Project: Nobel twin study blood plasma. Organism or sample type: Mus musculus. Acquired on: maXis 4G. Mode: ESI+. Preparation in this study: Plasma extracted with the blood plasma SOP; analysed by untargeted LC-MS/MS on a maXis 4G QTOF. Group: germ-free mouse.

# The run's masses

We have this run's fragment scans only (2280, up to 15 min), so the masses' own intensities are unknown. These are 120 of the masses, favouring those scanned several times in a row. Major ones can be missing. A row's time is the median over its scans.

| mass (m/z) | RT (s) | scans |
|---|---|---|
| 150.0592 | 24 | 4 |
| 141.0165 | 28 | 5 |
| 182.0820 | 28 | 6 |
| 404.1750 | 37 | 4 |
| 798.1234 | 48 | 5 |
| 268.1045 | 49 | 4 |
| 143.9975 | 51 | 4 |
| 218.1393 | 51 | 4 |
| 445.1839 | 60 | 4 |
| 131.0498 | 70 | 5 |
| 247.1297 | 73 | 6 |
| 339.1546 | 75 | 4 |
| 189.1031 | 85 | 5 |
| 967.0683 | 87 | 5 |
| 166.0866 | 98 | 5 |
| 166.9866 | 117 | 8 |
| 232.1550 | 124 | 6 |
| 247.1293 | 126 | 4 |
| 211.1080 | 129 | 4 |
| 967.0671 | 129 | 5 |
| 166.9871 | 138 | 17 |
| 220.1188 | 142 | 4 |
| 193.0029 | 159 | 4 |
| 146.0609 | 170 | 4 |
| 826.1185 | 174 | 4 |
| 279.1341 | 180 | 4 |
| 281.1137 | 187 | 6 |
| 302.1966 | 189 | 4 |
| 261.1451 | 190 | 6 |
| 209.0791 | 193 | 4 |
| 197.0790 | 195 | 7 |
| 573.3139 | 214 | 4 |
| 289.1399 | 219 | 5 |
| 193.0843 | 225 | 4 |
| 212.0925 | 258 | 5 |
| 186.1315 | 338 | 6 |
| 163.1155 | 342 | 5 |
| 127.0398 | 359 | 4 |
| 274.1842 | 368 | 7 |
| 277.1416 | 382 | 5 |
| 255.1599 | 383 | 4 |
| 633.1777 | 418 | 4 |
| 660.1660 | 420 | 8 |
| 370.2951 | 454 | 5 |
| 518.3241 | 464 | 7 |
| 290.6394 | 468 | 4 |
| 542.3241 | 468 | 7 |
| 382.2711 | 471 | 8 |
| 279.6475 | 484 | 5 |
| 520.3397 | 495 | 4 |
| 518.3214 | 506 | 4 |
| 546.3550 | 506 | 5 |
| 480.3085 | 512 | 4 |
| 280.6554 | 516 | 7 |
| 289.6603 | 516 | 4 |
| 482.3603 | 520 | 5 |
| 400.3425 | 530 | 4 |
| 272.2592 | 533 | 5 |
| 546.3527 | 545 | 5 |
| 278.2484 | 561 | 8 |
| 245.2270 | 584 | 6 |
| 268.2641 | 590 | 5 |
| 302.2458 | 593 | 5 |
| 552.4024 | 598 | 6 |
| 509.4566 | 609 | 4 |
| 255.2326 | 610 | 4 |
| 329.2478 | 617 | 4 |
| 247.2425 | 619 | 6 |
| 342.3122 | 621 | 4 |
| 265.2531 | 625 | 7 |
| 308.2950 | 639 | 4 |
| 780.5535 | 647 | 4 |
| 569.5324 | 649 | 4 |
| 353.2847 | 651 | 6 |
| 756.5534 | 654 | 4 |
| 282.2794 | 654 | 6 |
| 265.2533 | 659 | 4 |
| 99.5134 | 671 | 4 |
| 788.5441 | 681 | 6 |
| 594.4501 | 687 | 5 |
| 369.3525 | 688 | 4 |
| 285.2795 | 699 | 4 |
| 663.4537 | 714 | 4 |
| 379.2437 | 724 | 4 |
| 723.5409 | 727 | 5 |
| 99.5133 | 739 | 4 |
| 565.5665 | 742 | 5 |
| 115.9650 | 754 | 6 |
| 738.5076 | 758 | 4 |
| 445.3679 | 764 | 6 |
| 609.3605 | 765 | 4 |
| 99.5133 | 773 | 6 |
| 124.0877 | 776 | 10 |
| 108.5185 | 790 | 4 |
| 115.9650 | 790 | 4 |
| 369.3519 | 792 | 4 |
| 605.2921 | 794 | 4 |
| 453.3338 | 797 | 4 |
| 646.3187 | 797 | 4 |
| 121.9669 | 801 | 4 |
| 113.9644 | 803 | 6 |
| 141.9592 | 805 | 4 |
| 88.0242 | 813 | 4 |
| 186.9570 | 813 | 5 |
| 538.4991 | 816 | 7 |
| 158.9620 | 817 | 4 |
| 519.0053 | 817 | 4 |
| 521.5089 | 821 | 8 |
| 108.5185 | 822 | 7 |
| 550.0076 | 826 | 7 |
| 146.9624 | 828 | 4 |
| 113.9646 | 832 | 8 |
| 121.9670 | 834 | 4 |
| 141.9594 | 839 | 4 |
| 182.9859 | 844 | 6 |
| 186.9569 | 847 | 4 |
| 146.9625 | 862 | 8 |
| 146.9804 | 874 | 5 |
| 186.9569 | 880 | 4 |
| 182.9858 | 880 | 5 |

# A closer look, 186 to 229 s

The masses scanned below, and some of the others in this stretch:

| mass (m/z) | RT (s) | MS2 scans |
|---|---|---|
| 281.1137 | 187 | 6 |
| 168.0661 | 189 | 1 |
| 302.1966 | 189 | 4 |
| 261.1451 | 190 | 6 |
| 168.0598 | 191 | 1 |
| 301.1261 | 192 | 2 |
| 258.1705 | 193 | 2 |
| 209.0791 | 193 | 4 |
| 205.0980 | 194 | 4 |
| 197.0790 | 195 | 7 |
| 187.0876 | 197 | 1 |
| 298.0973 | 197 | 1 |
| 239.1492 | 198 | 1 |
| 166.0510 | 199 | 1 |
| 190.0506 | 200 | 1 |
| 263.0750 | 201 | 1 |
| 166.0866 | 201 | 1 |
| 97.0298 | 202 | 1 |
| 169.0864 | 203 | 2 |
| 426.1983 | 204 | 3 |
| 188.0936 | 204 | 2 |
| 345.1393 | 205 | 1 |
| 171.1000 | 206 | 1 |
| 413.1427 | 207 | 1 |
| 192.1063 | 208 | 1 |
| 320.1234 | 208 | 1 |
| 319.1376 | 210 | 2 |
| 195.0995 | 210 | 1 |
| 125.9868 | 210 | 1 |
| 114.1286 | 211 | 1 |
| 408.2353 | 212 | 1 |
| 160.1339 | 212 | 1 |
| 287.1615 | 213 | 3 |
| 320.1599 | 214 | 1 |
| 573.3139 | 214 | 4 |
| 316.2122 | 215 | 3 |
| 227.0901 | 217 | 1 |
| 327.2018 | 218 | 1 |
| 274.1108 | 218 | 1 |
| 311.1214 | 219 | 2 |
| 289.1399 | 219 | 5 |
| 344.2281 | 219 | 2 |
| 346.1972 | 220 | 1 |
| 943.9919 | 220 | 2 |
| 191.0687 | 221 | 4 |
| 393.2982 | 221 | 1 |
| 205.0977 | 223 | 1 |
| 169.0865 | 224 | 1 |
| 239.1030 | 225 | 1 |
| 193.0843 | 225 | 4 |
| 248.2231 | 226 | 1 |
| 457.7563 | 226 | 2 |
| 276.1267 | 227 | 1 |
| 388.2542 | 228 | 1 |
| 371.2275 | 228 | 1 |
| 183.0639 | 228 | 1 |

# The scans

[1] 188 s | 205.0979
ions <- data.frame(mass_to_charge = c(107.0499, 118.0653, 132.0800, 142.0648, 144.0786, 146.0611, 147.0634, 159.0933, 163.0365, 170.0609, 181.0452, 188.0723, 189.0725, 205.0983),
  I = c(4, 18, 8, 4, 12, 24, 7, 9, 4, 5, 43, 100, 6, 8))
[M+H]+ of C11H12N2O2, probably Tryptophan, NC(Cc1c[nH]c2ccccc12)C(=O)O. Estimated probability 0.78. Class: Indoles and derivatives. A better scan would help confirm this.
Chance of each structure for C11H12N2O2 [M+H]+: Tryptophan, NC(Cc1c[nH]c2ccccc12)C(=O)O (78%); other (22%)
Assigned peaks: m/z 205.0983 C11H13N2O2+ (precursor); m/z 188.0723 C11H10NO2+ loss of NH3; m/z 170.0609 C11H8NO+ loss of H2O + NH3; m/z 159.0933 C10H11N2+ tryptophan immonium; m/z 146.0611 C9H8NO+ loss of C2H5NO; m/z 118.0653 C8H8N+ loss of C3H5NO2

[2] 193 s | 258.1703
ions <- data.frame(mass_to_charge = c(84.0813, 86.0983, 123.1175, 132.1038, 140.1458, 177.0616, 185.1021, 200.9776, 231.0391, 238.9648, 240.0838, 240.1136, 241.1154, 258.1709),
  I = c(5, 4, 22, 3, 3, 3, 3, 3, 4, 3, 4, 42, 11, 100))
By mass alone: 123.1175 C9H15+, 84.0813 C5H10N+. No formula scored well. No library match.

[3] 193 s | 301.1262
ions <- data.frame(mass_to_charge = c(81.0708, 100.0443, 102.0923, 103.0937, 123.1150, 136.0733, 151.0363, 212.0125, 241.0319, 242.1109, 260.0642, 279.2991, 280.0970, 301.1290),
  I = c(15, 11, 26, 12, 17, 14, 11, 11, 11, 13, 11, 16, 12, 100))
By mass alone: 102.0923 C5H12NO+, 81.0708 C6H9+. No formula scored well. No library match.

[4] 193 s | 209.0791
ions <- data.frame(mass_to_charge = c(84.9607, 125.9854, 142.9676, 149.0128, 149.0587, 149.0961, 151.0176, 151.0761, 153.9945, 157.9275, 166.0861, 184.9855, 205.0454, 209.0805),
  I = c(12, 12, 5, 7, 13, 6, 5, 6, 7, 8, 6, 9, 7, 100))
Mass differences fit C2H4O2 to 149.0587. No formula scored well. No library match.

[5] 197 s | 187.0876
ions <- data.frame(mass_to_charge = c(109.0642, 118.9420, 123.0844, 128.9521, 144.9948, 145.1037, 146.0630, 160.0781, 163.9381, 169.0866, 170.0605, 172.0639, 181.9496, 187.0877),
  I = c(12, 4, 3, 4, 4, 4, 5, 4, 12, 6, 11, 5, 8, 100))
Mass differences fit HCN to 160.0781. No formula scored well. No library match.

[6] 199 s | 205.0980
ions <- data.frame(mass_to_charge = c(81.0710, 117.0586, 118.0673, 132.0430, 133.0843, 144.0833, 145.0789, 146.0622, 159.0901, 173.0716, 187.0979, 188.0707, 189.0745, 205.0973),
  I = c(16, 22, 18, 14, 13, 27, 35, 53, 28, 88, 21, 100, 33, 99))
Composition C11H13N2O2+; not identified further. A better scan would help confirm this.

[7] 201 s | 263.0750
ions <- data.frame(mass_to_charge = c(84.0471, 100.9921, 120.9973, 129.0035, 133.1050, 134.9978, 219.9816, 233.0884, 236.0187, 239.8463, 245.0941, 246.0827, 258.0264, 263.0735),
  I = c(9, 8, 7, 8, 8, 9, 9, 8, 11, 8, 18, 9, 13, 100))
No formula scored well. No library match.

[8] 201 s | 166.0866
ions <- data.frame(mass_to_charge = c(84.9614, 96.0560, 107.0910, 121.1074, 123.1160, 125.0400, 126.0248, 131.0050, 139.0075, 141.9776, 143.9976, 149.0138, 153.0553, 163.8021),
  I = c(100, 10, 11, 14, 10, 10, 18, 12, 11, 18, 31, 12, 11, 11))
Best ion formula, uncertain: C9H12NO2+. A better scan would help confirm this. Much of the strong signal is not assigned to this ion.

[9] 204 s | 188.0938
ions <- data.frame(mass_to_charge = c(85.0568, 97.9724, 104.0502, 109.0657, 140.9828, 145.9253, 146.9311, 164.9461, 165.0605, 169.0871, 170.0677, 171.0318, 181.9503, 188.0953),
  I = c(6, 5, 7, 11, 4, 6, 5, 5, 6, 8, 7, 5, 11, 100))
By mass alone: 109.0657 C7H9O+. No formula scored well. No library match.

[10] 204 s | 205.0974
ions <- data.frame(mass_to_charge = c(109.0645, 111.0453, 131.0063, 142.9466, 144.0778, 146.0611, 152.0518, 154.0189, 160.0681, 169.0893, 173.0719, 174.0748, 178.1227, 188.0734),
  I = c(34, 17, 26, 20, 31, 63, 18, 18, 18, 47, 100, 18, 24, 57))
Mass differences fit CH4O to 173.0719. By mass alone: 111.0453 C6H7O2+. No formula scored well. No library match.

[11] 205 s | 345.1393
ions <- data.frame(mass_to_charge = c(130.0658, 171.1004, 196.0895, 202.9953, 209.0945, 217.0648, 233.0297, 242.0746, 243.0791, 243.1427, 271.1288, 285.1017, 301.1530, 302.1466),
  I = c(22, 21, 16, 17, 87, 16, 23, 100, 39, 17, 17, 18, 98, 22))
By mass alone: 130.0658 C9H8N+. Possible markers: 130.0658 (indole methylene). No formula scored well. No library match.

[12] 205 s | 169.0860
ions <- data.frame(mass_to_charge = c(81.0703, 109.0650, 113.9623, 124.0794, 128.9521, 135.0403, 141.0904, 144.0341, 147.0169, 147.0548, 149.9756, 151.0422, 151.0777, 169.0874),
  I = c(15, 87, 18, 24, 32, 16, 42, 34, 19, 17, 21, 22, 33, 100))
Composition C9H13O3+; not identified further. May be an in-source fragment. Much of the strong signal is not assigned to this ion.

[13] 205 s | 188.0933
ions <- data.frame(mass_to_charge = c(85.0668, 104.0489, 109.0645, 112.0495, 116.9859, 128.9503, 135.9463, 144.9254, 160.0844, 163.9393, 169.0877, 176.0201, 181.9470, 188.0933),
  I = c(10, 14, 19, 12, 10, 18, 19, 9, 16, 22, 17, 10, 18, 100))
No formula scored well. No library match.

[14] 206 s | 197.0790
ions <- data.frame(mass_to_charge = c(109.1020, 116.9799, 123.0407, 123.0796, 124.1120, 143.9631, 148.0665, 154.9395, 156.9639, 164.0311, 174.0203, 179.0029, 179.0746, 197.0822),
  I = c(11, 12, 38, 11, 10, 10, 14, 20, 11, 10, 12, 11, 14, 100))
Mass differences fit C2H2O3 to 123.0796. No formula scored well. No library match.

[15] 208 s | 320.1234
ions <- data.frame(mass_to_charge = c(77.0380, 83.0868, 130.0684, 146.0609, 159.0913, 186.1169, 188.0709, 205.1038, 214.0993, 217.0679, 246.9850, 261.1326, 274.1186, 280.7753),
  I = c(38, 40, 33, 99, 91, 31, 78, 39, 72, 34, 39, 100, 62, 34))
Best ion formula, uncertain: C15H18N3O5+.

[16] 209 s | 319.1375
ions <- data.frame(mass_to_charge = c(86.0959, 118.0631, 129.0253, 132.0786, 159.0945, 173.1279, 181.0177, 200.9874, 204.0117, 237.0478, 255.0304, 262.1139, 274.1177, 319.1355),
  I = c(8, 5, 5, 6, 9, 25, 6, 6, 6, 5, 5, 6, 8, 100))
Mass differences fit CH3NO to 274.1177. No formula scored well. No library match.

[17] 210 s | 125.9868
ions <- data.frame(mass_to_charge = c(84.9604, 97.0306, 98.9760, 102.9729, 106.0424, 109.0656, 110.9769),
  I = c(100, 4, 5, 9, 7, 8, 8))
Likely inorganic or metal-containing ion. Estimated probability 0.80.

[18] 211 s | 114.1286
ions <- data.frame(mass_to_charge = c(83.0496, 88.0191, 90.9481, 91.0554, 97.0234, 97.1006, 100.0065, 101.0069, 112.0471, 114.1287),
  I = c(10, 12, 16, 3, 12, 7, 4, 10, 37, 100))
No formula scored well. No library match.

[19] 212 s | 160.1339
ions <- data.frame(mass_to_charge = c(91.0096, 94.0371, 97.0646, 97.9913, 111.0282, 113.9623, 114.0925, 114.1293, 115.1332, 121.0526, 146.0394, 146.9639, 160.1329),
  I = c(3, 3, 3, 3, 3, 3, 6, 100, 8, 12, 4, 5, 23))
Mass differences fit CH2O2 to 114.1293. By mass alone: 114.0925 C6H12NO+. No formula scored well. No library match.

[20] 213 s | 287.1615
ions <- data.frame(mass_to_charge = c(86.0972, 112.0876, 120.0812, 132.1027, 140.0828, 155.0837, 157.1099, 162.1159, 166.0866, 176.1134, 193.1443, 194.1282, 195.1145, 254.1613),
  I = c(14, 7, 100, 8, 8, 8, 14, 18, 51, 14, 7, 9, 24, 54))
By mass alone: 140.0828 C6H10N3O+, 132.1027 C6H14NO2+, 120.0812 C8H10N+, 112.0876 C5H10N3+, 86.0972 C5H12N+. Possible markers: 120.0812 (phenylalanine immonium). No formula scored well. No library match.

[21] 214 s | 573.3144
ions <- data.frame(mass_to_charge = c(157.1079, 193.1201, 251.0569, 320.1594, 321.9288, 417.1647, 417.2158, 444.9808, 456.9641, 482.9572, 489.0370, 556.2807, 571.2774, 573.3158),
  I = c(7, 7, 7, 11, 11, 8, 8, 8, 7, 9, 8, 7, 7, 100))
Best ion formula, uncertain: C27H41N8O6+.

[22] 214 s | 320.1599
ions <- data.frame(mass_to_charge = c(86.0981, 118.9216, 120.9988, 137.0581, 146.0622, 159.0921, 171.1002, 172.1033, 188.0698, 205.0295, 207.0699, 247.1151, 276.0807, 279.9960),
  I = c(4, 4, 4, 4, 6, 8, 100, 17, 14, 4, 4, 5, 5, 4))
Best ion formula, uncertain: C16H22N3O4+. May be an in-source fragment. Estimated probability 0.69.
Assigned peaks: m/z 159.0921 C10H11N2+

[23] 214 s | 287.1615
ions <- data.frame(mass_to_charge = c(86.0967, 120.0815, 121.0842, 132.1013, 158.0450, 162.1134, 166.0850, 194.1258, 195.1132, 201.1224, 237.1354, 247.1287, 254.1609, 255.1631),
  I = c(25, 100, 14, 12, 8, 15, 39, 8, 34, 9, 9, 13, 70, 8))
By mass alone: 162.1134 C7H16NO3+, 120.0815 C8H10N+, 86.0967 C5H12N+. Possible markers: 120.0815 (phenylalanine immonium), 86.0967 (leucine or isoleucine immonium). No formula scored well. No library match.

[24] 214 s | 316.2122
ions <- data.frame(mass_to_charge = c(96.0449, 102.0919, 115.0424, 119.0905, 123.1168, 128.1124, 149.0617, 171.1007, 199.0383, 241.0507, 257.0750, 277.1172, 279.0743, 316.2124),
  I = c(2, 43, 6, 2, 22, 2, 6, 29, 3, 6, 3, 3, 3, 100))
Best ion formula, uncertain: C16H30NO5+. The call may need more than this one scan. Estimated probability 0.66.
Assigned peaks: m/z 316.2124 C16H30NO5+ (precursor); m/z 123.1168 C9H15+; m/z 115.0424 C8H5N+•; m/z 102.0919 C5H12NO+; m/z 96.0449 C5H6NO+

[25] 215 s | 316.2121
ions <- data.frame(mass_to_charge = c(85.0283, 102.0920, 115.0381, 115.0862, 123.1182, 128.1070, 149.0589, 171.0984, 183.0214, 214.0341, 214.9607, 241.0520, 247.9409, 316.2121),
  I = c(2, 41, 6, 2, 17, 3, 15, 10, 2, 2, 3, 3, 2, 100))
Best ion formula, uncertain: C16H30NO5+. The call may need more than this one scan. Estimated probability 0.70.
Assigned peaks: m/z 316.2121 C16H30NO5+ (precursor); m/z 128.1070 C7H14NO+; m/z 123.1182 C9H15+; m/z 102.0920 C5H12NO+; m/z 85.0283 C4H5O2+

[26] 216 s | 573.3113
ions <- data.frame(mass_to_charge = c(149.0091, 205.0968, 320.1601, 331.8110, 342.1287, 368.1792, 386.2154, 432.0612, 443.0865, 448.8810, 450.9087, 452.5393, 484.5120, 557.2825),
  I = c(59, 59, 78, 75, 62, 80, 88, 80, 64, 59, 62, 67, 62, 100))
Best ion formula, uncertain: C27H41N8O6+. A better scan would help confirm this.

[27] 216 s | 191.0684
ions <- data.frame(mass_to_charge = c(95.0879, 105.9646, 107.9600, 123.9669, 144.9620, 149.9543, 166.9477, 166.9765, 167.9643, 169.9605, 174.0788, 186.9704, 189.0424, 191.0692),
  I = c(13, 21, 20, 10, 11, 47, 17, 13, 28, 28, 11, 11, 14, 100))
Likely inorganic or metal-containing ion. A better scan would help confirm this. Estimated probability 0.78.

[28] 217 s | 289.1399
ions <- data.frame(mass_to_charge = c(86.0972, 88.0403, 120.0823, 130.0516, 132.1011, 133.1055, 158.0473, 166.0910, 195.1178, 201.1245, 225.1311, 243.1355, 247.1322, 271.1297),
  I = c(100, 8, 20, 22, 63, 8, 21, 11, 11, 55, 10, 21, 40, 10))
Likely formula C12H20N2O6 ([M+H]+, ion C12H21N2O6+). Estimated probability 0.79. Class: Carboxylic acids and derivatives.
Assigned peaks: m/z 271.1297 C12H19N2O5+ loss of H2O; m/z 243.1355 C11H19N2O4+ loss of CH2O2; m/z 201.1245 C9H17N2O3+ loss of C3H4O3; m/z 130.0516 C5H8NO3+; m/z 120.0823 C8H10N+; m/z 88.0403 C3H6NO2+; m/z 86.0972 C5H12N+

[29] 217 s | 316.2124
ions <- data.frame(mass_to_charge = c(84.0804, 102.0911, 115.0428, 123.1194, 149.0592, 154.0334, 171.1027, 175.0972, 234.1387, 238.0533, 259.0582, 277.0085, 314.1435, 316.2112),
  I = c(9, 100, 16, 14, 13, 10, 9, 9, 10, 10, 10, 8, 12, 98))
By mass alone: 171.1027 C9H15O3+. No formula scored well. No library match.

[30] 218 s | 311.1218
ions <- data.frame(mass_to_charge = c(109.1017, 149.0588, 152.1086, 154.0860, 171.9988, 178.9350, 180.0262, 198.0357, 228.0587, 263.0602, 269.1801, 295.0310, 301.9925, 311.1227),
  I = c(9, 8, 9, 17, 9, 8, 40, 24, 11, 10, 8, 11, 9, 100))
Appears at about the same time as scan 28, and together they fit one molecule, C12H20N2O6, as [M+H]+ there and [M+Na]+ here. So this ion is probably C12H20N2NaO6+.

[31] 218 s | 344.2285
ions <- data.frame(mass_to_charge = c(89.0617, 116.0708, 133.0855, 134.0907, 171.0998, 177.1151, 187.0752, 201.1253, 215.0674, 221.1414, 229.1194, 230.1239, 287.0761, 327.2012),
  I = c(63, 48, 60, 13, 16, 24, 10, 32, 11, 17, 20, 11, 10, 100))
Best ion formula, uncertain: C14H34NO8+. A better scan would help confirm this.

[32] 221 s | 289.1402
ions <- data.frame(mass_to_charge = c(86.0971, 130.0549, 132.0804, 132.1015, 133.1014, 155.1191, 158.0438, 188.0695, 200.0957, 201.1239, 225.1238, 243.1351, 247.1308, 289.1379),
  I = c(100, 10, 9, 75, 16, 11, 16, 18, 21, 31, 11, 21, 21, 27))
Best ion formula, uncertain: C12H21N2O6+. A better scan would help confirm this. Estimated probability 0.90.
Assigned peaks: m/z 289.1379 C12H21N2O6+ (precursor); m/z 247.1308 C10H19N2O5+ loss of C2H2O; m/z 243.1351 C11H19N2O4+ loss of CH2O2; m/z 225.1238 C11H17N2O3+ loss of CH2O2 + H2O; m/z 201.1239 C9H17N2O3+ loss of C3H4O3; m/z 200.0957 C12H12N2O+•; m/z 155.1191 C8H15N2O+; m/z 133.1014 C10H13+; m/z 86.0971 C5H12N+

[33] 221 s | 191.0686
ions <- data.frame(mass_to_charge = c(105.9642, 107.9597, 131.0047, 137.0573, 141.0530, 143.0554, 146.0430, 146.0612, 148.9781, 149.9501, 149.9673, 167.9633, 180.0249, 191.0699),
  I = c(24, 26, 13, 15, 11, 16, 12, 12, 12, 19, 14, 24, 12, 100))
Likely inorganic or metal-containing ion. A better scan would help confirm this. Estimated probability 0.78.

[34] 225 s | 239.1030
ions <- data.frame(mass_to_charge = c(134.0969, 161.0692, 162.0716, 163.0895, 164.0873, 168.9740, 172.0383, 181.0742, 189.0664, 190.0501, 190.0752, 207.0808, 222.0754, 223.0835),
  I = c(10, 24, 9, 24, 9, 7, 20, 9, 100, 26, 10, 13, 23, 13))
Best ion formula, uncertain: C11H15N2O4+. Estimated probability 0.68.
Assigned peaks: m/z 190.0501 C10H8NO3+; m/z 189.0664 C10H9N2O2+; m/z 134.0969 C9H12N+

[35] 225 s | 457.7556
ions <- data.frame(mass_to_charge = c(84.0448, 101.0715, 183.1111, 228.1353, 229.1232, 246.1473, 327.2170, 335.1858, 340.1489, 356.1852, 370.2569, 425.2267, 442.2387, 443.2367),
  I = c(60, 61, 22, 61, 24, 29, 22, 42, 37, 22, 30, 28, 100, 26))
By mass alone: 101.0715 C4H9N2O+, 84.0448 C4H6NO+. Possible markers: 84.0448 (glutamate or glutamine fragment). No formula scored well. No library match.

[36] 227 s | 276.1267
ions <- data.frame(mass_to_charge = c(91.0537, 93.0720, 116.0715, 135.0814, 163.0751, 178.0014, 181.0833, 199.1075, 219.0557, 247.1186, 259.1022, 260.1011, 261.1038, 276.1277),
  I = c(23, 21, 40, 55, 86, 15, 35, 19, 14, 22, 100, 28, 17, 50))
Mass differences fit NH3 to 259.1022. By mass alone: 116.0715 C5H10NO2+. No formula scored well. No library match.

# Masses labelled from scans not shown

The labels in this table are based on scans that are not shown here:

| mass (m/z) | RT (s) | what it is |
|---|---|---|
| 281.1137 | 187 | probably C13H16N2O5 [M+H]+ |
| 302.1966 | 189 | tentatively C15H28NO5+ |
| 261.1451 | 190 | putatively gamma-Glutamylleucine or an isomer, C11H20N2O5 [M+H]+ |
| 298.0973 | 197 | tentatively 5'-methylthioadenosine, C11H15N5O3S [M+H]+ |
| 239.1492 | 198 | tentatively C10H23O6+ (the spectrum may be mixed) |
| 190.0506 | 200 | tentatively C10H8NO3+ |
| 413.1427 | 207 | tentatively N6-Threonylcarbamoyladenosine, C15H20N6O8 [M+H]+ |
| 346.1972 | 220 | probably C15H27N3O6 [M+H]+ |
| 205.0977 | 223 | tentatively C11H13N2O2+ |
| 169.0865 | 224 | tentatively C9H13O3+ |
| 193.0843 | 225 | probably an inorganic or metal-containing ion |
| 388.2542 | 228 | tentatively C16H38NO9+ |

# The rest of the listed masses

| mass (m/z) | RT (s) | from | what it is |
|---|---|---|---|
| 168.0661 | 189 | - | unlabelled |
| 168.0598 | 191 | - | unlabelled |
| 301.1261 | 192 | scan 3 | unlabelled |
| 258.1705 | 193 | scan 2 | unlabelled |
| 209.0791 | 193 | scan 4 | unlabelled |
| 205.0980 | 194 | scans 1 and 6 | likely Tryptophan, C11H12N2O2 [M+H]+ |
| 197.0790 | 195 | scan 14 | unlabelled |
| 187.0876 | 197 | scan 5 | unlabelled |
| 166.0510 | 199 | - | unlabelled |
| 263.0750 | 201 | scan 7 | unlabelled |
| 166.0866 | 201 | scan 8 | tentatively C9H12NO2+ (the spectrum may be mixed) |
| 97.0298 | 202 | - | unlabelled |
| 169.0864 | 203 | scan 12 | probably C9H13O3+ (the spectrum may be mixed) |
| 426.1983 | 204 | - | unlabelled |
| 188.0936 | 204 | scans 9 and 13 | unlabelled |
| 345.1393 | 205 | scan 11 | unlabelled |
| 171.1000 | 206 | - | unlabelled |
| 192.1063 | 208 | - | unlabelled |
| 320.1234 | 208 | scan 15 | tentatively C15H18N3O5+ |
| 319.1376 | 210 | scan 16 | unlabelled |
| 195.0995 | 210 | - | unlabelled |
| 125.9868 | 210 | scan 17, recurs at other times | probably an inorganic or metal-containing ion (perhaps background, or a peak's tail) |
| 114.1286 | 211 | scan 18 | unlabelled |
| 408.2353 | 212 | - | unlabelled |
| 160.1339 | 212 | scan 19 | unlabelled |
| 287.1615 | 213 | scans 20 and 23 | unlabelled |
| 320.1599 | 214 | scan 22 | tentatively C16H22N3O4+ |
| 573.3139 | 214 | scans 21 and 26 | tentatively C27H41N8O6+ |
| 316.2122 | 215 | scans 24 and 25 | tentatively C16H30NO5+ |
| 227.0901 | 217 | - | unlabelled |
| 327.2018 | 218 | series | probably a PEG-type polymer or detergent, one of a series with steps of C2H4O |
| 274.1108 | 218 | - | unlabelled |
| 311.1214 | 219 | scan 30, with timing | probably [M+Na]+ of the molecule that gives 289.1399 (C12H20N2O6) |
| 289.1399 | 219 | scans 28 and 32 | probably C12H20N2O6 [M+H]+ |
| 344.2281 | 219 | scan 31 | tentatively C14H34NO8+ |
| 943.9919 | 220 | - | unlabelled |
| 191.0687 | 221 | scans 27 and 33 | probably an inorganic or metal-containing ion |
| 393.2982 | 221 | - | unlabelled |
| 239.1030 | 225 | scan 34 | tentatively C11H15N2O4+ |
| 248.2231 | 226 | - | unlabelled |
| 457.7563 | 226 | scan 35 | unlabelled |
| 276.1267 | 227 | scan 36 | unlabelled |
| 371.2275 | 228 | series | probably a PEG-type polymer or detergent, one of a series with steps of C2H4O |
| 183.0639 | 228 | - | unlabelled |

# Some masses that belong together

- At 219 s, 2 masses probably come from one molecule, C12H20N2O6: 289.1399 [M+H]+ and 311.1214 [M+Na]+.